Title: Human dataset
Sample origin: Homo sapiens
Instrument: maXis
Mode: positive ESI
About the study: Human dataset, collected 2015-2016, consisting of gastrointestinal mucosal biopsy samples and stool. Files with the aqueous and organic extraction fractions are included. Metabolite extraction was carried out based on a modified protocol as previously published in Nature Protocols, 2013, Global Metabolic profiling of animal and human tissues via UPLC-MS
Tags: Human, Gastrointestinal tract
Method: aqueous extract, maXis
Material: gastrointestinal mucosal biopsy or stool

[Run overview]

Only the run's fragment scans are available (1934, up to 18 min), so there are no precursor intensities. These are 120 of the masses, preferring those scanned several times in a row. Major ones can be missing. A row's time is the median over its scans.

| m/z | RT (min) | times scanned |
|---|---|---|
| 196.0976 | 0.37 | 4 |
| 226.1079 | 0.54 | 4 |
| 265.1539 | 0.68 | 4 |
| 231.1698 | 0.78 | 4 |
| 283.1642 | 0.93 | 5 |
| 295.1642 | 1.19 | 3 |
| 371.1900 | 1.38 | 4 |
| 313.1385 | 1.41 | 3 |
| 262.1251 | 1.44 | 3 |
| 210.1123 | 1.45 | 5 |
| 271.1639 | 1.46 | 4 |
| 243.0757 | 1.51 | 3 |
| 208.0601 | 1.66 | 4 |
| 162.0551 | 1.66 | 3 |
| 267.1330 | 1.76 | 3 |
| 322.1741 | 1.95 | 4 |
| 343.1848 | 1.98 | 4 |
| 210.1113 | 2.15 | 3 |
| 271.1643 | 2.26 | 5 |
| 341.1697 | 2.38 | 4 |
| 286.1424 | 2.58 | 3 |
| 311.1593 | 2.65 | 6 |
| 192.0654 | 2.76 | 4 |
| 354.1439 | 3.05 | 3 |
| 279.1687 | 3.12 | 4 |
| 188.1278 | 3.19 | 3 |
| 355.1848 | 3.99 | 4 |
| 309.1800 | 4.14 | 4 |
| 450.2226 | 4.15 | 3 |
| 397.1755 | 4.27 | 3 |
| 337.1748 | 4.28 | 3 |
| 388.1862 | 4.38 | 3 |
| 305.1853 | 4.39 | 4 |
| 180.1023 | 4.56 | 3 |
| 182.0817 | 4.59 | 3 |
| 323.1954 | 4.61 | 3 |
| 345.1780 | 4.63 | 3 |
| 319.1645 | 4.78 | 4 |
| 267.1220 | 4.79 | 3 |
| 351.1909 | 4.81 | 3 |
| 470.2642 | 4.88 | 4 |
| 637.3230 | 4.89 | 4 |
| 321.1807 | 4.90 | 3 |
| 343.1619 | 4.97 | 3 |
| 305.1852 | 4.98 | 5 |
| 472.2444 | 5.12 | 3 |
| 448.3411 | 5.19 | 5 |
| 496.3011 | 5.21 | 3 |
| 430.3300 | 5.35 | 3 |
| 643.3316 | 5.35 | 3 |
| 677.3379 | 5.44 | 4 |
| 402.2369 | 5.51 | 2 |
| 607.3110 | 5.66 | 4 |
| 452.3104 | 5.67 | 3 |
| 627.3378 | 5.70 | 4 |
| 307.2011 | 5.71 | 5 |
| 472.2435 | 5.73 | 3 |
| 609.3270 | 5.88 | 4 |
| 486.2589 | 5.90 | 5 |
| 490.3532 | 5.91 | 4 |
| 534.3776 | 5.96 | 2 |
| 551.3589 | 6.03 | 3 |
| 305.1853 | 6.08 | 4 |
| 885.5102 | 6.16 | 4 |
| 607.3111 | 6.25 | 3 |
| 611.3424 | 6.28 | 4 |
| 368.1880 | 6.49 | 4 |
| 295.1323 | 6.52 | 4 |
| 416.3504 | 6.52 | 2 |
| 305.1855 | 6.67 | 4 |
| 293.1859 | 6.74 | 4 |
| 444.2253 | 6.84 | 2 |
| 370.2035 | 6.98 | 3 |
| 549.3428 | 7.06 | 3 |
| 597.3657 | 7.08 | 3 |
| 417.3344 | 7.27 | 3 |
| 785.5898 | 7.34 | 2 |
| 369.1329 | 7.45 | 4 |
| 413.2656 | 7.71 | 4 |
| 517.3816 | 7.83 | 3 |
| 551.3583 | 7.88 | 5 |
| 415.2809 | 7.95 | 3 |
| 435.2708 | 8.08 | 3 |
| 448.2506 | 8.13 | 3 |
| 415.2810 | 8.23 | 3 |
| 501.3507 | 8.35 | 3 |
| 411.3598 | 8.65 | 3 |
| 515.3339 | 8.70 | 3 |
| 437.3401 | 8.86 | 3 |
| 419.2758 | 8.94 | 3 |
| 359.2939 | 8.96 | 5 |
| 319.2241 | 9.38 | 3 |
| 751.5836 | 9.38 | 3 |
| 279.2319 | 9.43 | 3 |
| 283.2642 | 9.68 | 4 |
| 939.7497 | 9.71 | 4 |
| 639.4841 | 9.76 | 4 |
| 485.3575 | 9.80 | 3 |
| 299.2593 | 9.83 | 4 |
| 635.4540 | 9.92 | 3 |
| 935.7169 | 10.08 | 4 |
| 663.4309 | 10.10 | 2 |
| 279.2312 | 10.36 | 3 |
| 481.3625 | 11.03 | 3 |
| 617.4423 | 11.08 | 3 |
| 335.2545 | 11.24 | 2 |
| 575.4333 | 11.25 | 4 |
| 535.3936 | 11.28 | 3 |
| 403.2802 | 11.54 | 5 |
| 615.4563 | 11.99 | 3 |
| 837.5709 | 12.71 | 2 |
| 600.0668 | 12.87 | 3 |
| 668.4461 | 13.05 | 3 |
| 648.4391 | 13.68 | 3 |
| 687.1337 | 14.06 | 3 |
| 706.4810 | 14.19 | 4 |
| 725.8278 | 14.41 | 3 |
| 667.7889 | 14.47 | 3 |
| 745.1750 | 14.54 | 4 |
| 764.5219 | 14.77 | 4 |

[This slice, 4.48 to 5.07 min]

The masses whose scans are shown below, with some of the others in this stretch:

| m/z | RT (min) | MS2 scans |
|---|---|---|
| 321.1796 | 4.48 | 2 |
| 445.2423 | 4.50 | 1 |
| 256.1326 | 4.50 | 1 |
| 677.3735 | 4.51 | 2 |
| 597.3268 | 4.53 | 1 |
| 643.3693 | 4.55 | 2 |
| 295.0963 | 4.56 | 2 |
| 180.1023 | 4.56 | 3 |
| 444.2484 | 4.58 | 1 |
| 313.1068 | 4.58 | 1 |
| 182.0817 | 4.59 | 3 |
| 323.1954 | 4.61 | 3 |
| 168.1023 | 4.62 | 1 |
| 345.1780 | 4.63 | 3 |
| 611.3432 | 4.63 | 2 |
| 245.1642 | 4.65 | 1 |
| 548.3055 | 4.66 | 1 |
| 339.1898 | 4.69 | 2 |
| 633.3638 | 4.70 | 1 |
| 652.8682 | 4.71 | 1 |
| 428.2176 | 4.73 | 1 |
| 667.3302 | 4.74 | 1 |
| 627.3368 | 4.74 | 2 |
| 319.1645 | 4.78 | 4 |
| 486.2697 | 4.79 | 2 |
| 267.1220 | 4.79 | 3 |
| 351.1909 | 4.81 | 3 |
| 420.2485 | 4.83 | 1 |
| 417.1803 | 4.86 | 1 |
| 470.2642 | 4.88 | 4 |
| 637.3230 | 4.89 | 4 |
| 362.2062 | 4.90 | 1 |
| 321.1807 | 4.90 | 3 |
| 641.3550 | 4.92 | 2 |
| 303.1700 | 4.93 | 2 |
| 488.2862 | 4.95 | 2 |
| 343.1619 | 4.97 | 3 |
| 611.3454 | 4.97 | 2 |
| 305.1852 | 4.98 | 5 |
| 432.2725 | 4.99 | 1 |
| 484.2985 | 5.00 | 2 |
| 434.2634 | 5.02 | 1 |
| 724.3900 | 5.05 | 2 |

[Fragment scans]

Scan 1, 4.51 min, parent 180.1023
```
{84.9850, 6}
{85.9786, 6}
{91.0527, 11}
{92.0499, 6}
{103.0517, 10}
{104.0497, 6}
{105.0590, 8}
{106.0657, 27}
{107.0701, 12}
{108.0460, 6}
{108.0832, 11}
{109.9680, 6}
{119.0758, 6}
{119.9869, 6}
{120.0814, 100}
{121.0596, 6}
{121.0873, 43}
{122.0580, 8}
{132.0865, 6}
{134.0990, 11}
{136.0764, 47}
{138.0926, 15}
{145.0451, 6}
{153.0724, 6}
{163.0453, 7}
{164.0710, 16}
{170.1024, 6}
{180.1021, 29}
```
Likely formula C10H13NO2 ([M+H]+, ion C10H14NO2+).
Fragment ions:
  180.1021 C10H14NO2+ (precursor)
  164.0710 C9H10NO2+ (CH4 lost)
  136.0764 C8H10NO+ (C2H4O lost)
  120.0814 C8H10N+ (C2H4O2 lost)
  106.0657 C7H8N+ (C3H6O2 lost)
  104.0497 C7H6N+ (C3H8O2 lost)
  92.0499 C6H6N+ (C4H8O2 lost)

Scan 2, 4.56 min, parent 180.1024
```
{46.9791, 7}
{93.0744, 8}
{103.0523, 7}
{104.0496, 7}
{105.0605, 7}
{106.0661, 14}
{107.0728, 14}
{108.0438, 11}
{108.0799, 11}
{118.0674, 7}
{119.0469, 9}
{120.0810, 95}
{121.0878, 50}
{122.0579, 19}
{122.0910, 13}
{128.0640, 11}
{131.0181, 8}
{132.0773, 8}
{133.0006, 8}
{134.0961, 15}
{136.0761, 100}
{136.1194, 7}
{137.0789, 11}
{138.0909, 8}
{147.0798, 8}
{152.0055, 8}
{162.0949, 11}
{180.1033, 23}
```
Likely formula C10H13NO2 ([M+H]+, ion C10H14NO2+).
Fragment ions:
  180.1033 C10H14NO2+ (precursor)
  138.0909 C8H12NO+ (C2H2O lost)
  136.0761 C8H10NO+ (C2H4O lost)
  134.0961 C9H12N+ (CH2O2 lost)
  121.0878 C8H11N+•
  120.0810 C8H10N+ (C2H4O2 lost)
  108.0799 C7H10N+ (C3H4O2 lost)
  108.0438 C6H6NO+ (C4H8O lost)
  107.0728 C7H9N+•
  106.0661 C7H8N+ (C3H6O2 lost)
  104.0496 C7H6N+ (C3H8O2 lost)

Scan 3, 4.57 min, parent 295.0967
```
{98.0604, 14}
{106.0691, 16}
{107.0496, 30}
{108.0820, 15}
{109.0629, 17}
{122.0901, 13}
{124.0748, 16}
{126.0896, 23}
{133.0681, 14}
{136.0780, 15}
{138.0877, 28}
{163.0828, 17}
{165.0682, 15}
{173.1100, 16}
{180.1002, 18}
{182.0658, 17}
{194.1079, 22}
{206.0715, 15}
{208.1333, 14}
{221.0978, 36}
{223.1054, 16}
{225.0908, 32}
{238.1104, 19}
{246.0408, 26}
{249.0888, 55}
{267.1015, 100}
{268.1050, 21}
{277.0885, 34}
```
Ion formula probably C18H15O4+. Much of the strong signal is not assigned to this ion.

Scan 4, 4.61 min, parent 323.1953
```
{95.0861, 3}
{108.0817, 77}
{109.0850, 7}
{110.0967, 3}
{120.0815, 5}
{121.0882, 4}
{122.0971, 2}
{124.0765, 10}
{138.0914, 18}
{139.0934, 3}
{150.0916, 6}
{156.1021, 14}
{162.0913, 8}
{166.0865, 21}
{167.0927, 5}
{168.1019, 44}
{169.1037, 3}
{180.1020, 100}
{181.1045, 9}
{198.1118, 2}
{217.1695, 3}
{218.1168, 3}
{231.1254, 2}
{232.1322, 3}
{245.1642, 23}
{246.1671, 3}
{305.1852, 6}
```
Ion formula probably C17H27N2O4+.
Fragment ions:
  305.1852 C17H25N2O3+ (H2O lost)
  245.1642 C15H21N2O+ (C2H6O3 lost)
  180.1020 C10H14NO2+ (C7H13NO2 lost)
  168.1019 C9H14NO2+ (C8H13NO2 lost)
  166.0865 C9H12NO2+ (C8H15NO2 lost)
  162.0913 C10H12NO+ (C7H15NO3 lost)
  156.1021 C8H14NO2+ (C9H13NO2 lost)
  150.0916 C9H12NO+ (C8H15NO3 lost)
  138.0914 C8H12NO+ (C9H15NO3 lost)
  124.0765 C7H10NO+ (C10H17NO3 lost)
  120.0815 C8H10N+
  108.0817 C7H10N+

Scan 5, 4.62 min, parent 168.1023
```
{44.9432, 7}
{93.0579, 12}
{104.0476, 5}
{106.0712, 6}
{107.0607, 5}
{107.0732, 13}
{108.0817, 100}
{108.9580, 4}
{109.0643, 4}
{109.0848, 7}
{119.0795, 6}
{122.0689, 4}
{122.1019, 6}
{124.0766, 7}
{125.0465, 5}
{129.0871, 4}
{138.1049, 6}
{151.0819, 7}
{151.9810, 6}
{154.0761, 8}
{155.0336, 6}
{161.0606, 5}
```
Likely formula C9H13NO2 ([M+H]+, ion C9H14NO2+).
Fragment ions:
  124.0766 C7H10NO+ (C2H4O lost)
  108.0817 C7H10N+ (C2H4O2 lost)
  107.0732 C7H9N+•
  93.0579 C6H7N+•

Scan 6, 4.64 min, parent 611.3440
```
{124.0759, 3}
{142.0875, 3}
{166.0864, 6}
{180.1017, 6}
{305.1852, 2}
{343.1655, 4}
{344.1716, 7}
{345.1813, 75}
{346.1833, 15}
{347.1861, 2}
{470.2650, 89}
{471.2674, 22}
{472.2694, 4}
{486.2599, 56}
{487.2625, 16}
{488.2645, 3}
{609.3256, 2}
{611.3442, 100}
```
Ion formula probably C33H47N4O7+.
Fragment ions:
  611.3442 C33H47N4O7+ (precursor)
  486.2599 C26H36N3O6+ (C7H11NO lost)
  470.2650 C26H36N3O5+ (C7H11NO2 lost)
  345.1813 C19H25N2O4+
  344.1716 C16H26NO7+
  343.1655 C19H23N2O4+
  180.1017 C10H14NO2+
  166.0864 C9H12NO2+

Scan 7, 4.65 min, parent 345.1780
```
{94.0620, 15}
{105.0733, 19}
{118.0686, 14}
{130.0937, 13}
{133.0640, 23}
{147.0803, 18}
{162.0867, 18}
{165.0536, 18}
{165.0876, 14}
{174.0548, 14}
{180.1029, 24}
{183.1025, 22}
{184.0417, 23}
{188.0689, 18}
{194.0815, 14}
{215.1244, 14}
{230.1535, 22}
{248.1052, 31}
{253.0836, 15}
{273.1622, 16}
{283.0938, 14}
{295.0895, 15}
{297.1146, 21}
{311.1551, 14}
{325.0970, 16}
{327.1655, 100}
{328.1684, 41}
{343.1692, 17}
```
Unknown.

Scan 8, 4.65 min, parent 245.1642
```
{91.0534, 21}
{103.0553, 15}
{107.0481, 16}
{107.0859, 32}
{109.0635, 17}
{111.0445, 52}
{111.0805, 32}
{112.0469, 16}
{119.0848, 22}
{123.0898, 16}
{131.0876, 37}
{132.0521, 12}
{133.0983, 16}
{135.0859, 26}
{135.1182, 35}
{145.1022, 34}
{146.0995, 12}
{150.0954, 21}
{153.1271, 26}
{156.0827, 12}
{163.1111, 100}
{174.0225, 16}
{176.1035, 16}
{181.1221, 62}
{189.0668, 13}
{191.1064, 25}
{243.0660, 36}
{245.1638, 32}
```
By mass alone: 145.1022 C11H13+, 107.0859 C8H11+, 103.0553 C8H7+.

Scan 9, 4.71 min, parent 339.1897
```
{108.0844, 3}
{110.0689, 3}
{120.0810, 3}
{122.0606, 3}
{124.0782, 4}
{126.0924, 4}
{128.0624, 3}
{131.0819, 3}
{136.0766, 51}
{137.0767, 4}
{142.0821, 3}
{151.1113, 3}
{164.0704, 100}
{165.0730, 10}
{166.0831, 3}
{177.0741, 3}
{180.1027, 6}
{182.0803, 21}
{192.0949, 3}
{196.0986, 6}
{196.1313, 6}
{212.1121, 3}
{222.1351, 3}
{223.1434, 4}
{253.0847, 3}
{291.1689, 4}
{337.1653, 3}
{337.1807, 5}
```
Ion formula probably C17H27N2O5+.
Fragment ions:
  291.1689 C16H23N2O3+ (CH4O2 lost)
  182.0803 C9H12NO3+ (C8H15NO2 lost)
  180.1027 C10H14NO2+ (C7H13NO3 lost)
  164.0704 C9H10NO2+ (C8H17NO3 lost)
  136.0766 C8H10NO+

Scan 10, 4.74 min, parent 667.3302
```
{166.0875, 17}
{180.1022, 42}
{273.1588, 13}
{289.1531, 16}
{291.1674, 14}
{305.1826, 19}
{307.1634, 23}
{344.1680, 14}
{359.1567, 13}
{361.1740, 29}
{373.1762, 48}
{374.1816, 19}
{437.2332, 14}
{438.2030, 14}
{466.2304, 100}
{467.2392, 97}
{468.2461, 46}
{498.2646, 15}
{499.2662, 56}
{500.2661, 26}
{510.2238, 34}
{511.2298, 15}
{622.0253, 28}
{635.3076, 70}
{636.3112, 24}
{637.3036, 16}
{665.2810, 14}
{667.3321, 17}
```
Precursor loses CH4O to 635.3076. By mass alone: 166.0875 C9H12NO2+.

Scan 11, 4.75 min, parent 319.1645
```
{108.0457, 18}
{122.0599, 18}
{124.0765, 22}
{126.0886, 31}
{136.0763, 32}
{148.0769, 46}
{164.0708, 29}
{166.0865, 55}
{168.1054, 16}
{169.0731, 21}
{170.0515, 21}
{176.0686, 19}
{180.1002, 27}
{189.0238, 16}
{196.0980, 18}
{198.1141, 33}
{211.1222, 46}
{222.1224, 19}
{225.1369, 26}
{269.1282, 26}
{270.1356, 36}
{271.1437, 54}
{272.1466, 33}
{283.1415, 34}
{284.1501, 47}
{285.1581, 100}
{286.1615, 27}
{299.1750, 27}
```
Likely formula C17H22N2O4 ([M+H]+, ion C17H23N2O4+). A better scan would help confirm this.
Fragment ions:
  284.1501 C17H20N2O2+•
  271.1437 C16H19N2O2+ (CH4O2 lost)
  270.1356 C16H18N2O2+•
  269.1282 C16H17N2O2+
  225.1369 C12H19NO3+•
  211.1222 C14H15N2+ (C3H8O4 lost)
  198.1141 C13H14N2+•
  196.0980 C10H14NO3+ (C7H9NO lost)
  169.0731 C8H11NO3+•
  166.0865 C9H12NO2+ (C8H11NO2 lost)
  164.0708 C9H10NO2+ (C8H13NO2 lost)
  148.0769 C9H10NO+ (C8H13NO3 lost)
  136.0763 C8H10NO+ (C9H13NO3 lost)
  124.0765 C7H10NO+ (C10H13NO3 lost)
  122.0599 C7H8NO+ (C10H15NO3 lost)

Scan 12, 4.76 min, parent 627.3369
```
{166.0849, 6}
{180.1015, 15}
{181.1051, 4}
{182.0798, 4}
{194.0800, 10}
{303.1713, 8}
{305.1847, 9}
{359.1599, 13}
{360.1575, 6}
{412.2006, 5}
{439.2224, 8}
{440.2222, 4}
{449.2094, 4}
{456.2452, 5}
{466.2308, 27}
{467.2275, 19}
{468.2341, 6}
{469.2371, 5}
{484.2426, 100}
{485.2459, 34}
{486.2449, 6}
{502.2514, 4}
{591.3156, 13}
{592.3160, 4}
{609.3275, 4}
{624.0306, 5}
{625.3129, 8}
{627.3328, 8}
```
Likely formula C33H46N4O8 ([M+H]+, ion C33H47N4O8+). Likely class: Tetrapyrroles and derivatives.
Fragment ions:
  627.3328 C33H47N4O8+ (precursor)
  591.3156 C33H43N4O6+ (2 H2O lost)
  484.2426 C26H34N3O6+ (C7H13NO2 lost)
  469.2371 C31H33O4+
  467.2275 C25H31N4O5+ (C8H16O3 lost)
  439.2224 C25H31N2O5+ (C8H16N2O3 lost)
  359.1599 C19H23N2O5+
  305.1847 C17H25N2O3+
  303.1713 C17H23N2O3+
  180.1015 C10H14NO2+

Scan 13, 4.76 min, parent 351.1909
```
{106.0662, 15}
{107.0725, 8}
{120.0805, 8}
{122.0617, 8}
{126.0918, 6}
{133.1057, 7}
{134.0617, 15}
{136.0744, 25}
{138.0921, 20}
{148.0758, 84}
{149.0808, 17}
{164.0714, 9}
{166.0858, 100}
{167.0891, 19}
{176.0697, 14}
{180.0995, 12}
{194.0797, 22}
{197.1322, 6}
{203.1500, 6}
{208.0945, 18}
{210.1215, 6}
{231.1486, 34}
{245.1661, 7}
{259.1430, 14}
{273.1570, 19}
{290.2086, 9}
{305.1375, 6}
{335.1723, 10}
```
Likely formula C18H26N2O5 ([M+H]+, ion C18H27N2O5+). A better scan would help confirm this.
Fragment ions:
  335.1723 C18H25NO5+•
  305.1375 C17H21O5+ (CH6N2 lost)
  259.1430 C15H19N2O2+ (C3H8O3 lost)
  245.1661 C15H21N2O+ (C3H6O4 lost)
  231.1486 C14H19N2O+ (C4H8O4 lost)
  197.1322 C15H17+ (C3H10N2O5 lost)
  176.0697 C10H10NO2+ (C8H17NO3 lost)
  166.0858 C9H12NO2+ (C9H15NO3 lost)
  164.0714 C9H10NO2+ (C9H17NO3 lost)
  148.0758 C9H10NO+
  138.0921 C8H12NO+
  126.0918 C7H12NO+
  120.0805 C8H10N+
  106.0662 C7H8N+

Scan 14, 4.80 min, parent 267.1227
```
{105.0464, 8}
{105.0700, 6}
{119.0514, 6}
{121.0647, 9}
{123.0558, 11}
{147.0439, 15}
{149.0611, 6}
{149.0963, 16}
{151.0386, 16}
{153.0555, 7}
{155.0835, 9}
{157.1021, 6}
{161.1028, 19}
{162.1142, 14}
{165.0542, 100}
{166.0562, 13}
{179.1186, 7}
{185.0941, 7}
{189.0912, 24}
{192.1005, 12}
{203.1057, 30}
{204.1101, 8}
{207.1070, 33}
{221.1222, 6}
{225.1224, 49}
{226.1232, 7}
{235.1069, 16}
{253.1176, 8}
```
By mass alone: 157.1021 C12H13+, 153.0555 C8H9O3+, 105.0700 C8H9+.

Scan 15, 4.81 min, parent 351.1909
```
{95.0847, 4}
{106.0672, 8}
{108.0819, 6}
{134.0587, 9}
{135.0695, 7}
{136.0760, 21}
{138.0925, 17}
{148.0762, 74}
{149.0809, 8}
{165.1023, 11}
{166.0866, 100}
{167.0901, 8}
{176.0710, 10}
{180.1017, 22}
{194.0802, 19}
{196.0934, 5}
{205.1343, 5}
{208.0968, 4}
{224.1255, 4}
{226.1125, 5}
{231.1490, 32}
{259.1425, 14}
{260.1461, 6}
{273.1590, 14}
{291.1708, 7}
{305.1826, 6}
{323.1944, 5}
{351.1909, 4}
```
Ion formula probably C18H27N2O5+.
Fragment ions:
  351.1909 C18H27N2O5+ (precursor)
  323.1944 C17H27N2O4+ (CO lost)
  291.1708 C16H23N2O3+ (C2H4O2 lost)
  273.1590 C16H21N2O2+ (C2H6O3 lost)
  259.1425 C15H19N2O2+ (C3H8O3 lost)
  231.1490 C14H19N2O+ (C4H8O4 lost)
  208.0968 C11H14NO3+ (C7H13NO2 lost)
  205.1343 C12H17N2O+ (C6H10O4 lost)
  194.0802 C10H12NO3+ (C8H15NO2 lost)
  180.1017 C10H14NO2+ (C8H13NO3 lost)
  176.0710 C10H10NO2+ (C8H17NO3 lost)
  166.0866 C9H12NO2+ (C9H15NO3 lost)
  165.1023 C9H13N2O+ (C9H14O4 lost)
  148.0762 C9H10NO+
  138.0925 C8H12NO+
  136.0760 C8H10NO+
  108.0819 C7H10N+
  95.0847 C7H11+

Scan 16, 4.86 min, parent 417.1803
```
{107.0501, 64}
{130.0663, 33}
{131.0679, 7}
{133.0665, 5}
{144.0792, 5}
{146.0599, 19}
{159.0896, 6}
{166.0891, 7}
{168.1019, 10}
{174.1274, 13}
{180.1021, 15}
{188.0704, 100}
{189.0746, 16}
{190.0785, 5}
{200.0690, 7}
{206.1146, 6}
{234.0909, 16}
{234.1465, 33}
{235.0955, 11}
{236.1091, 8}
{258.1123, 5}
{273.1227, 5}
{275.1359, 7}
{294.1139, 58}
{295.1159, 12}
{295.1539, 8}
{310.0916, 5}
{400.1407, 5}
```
Likely formula C25H24N2O4 ([M+H]+, ion C25H25N2O4+).
Fragment ions:
  294.1139 C18H16NO3+ (C7H9NO lost)
  273.1227 C15H17N2O3+ (C10H8O lost)
  258.1123 C15H16NO3+ (C10H9NO lost)
  235.0955 C13H15O4+ (C12H10N2 lost)
  234.0909 C16H12NO+ (C9H13NO3 lost)
  188.0704 C11H10NO2+
  180.1021 C10H14NO2+
  174.1274 C12H16N+
  168.1019 C9H14NO2+
  146.0599 C9H8NO+
  130.0663 C9H8N+
  107.0501 C7H7O+

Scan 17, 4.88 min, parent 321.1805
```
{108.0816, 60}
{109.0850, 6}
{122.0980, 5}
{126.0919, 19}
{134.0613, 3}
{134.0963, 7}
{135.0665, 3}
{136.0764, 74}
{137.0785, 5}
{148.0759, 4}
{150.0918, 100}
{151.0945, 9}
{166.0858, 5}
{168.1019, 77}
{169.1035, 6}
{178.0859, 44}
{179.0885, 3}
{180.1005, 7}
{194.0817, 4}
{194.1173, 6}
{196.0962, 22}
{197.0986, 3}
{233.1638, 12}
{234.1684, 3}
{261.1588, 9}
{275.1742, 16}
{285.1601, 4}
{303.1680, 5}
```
Composition C17H25N2O4+; not identified further.
Fragment ions:
  285.1601 C17H21N2O2+ (2 H2O lost)
  275.1742 C16H23N2O2+ (CH2O2 lost)
  261.1588 C15H21N2O2+ (C2H4O2 lost)
  233.1638 C14H21N2O+ (C3H4O3 lost)
  196.0962 C10H14NO3+ (C7H11NO lost)
  194.1173 C11H16NO2+ (C6H9NO2 lost)
  178.0859 C10H12NO2+ (C7H13NO2 lost)
  168.1019 C9H14NO2+ (C8H11NO2 lost)
  166.0858 C9H12NO2+ (C8H13NO2 lost)
  150.0918 C9H12NO+ (C8H13NO3 lost)
  148.0759 C9H10NO+ (C8H15NO3 lost)
  136.0764 C8H10NO+ (C9H15NO3 lost)
  134.0963 C9H12N+ (C8H13NO4 lost)
  126.0919 C7H12NO+ (C10H13NO3 lost)
  108.0816 C7H10N+

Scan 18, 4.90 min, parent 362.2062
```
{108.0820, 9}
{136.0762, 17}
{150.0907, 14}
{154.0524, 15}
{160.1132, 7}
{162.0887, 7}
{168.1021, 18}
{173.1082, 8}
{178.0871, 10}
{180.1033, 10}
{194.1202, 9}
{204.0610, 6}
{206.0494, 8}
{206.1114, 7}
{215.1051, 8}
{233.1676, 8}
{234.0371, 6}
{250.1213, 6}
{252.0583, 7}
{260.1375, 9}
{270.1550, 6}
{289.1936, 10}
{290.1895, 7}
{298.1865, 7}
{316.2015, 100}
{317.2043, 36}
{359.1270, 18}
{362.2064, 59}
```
Likely formula C19H27N3O4 ([M+H]+, ion C19H28N3O4+).
Fragment ions:
  362.2064 C19H28N3O4+ (precursor)
  316.2015 C18H26N3O2+ (CH2O2 lost)
  260.1375 C14H18N3O2+ (C5H10O2 lost)
  250.1213 C17H16NO+
  180.1033 C10H14NO2+ (C9H14N2O2 lost)
  178.0871 C10H12NO2+ (C9H16N2O2 lost)
  173.1082 C11H13N2+ (C8H15NO4 lost)
  168.1021 C9H14NO2+ (C10H14N2O2 lost)
  160.1132 C11H14N+
  154.0524 C10H6N2+•
  150.0907 C9H12NO+
  136.0762 C8H10NO+
  108.0820 C7H10N+

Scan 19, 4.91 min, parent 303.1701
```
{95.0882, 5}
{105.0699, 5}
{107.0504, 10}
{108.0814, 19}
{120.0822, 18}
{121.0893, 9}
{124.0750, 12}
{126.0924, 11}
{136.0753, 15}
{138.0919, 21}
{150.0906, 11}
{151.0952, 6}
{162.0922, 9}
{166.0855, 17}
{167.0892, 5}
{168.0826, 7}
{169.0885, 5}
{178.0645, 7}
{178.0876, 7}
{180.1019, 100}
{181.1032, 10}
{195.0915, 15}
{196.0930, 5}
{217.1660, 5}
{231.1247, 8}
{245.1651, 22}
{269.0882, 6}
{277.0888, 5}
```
Likely formula C17H22N2O3 ([M+H]+, ion C17H23N2O3+). A better scan would help confirm this.
Fragment ions:
  245.1651 C15H21N2O+ (C2H2O2 lost)
  180.1019 C10H14NO2+ (C7H9NO lost)
  178.0876 C10H12NO2+ (C7H11NO lost)
  166.0855 C9H12NO2+ (C8H11NO lost)
  162.0922 C10H12NO+ (C7H11NO2 lost)
  150.0906 C9H12NO+ (C8H11NO2 lost)
  138.0919 C8H12NO+ (C9H11NO2 lost)
  136.0753 C8H10NO+ (C9H13NO2 lost)
  126.0924 C7H12NO+ (C10H11NO2 lost)
  124.0750 C7H10NO+ (C10H13NO2 lost)
  108.0814 C7H10N+ (C10H13NO3 lost)
  105.0699 C8H9+ (C9H14N2O3 lost)

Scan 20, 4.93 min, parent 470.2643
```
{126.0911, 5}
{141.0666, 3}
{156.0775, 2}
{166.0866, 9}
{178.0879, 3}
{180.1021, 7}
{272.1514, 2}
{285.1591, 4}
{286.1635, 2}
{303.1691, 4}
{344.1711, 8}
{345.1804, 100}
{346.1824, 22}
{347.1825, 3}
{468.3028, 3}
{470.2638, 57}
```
Ranked ion formulas (unconfirmed): C26H36N3O5+ 0.14.

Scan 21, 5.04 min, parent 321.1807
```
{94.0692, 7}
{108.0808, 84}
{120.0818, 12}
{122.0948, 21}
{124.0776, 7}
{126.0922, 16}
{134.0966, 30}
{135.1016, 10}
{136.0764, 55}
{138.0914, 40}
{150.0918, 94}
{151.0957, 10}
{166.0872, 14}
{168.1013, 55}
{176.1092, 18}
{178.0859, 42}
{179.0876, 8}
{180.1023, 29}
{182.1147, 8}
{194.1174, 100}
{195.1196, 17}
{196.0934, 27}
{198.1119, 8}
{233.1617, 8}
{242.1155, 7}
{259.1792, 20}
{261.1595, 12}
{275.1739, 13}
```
Likely formula C17H24N2O4 ([M+H]+, ion C17H25N2O4+).
Fragment ions:
  275.1739 C16H23N2O2+ (CH2O2 lost)
  261.1595 C15H21N2O2+ (C2H4O2 lost)
  259.1792 C16H23N2O+ (CH2O3 lost)
  198.1119 C10H16NO3+ (C7H9NO lost)
  194.1174 C11H16NO2+ (C6H9NO2 lost)
  180.1023 C10H14NO2+ (C7H11NO2 lost)
  178.0859 C10H12NO2+ (C7H13NO2 lost)
  168.1013 C9H14NO2+ (C8H11NO2 lost)
  166.0872 C9H12NO2+ (C8H13NO2 lost)
  150.0918 C9H12NO+ (C8H13NO3 lost)
  138.0914 C8H12NO+ (C9H13NO3 lost)
  136.0764 C8H10NO+ (C9H15NO3 lost)
  134.0966 C9H12N+ (C8H13NO4 lost)
  126.0922 C7H12NO+ (C10H13NO3 lost)
  120.0818 C8H10N+
  108.0808 C7H10N+

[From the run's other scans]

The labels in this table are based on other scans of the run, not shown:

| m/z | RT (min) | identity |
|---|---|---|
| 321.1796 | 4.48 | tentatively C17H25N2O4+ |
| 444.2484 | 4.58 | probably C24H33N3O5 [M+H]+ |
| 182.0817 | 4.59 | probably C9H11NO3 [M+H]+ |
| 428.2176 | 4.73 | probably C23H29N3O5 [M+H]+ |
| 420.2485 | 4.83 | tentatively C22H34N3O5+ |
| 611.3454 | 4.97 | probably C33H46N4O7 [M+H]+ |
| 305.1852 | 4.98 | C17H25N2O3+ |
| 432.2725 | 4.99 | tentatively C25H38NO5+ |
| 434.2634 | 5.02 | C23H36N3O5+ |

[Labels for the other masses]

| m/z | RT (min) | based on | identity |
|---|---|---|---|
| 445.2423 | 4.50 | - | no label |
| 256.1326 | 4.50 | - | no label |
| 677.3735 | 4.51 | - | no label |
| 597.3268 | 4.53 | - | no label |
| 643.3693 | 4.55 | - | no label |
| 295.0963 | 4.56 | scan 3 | tentatively C18H15O4+ (the spectrum may be mixed) |
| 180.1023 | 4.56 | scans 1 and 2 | probably C10H13NO2 [M+H]+ |
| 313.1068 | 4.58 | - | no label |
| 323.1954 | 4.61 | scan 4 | tentatively C17H27N2O4+ |
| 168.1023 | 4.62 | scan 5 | probably C9H13NO2 [M+H]+ |
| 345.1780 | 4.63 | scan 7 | no label |
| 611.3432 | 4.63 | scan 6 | tentatively C33H47N4O7+ |
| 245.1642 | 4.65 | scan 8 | no label |
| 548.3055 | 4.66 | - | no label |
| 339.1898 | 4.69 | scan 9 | tentatively C17H27N2O5+ |
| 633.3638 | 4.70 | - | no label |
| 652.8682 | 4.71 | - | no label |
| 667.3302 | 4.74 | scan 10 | no label |
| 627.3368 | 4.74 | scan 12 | probably C33H46N4O8 [M+H]+ |
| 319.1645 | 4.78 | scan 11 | probably C17H22N2O4 [M+H]+ |
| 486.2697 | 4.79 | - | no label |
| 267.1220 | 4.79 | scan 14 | no label |
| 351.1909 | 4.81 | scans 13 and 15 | probably C18H26N2O5 [M+H]+ |
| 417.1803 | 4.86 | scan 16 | probably C25H24N2O4 [M+H]+ |
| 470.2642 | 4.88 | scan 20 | no label |
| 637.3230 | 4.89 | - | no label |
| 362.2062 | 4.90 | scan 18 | probably C19H27N3O4 [M+H]+ |
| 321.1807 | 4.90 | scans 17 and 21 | probably C17H24N2O4 [M+H]+ |
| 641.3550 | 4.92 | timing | probably [2M+H]+ of the molecule that gives 321.1807 (C17H24N2O4) |
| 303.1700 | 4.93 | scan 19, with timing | probably [M+H-H2O]+ of the molecule that gives 321.1807 (C17H24N2O4) |
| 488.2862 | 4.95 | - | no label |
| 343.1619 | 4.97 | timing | probably [M+Na]+ of the molecule that gives 321.1807 (C17H24N2O4) |
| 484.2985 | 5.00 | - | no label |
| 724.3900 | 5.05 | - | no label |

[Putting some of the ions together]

- At 4.90 min, 4 masses probably come from one molecule, C17H24N2O4: 321.1807 [M+H]+, 343.1619 [M+Na]+, 303.1700 [M+H-H2O]+ and 641.3550 [2M+H]+.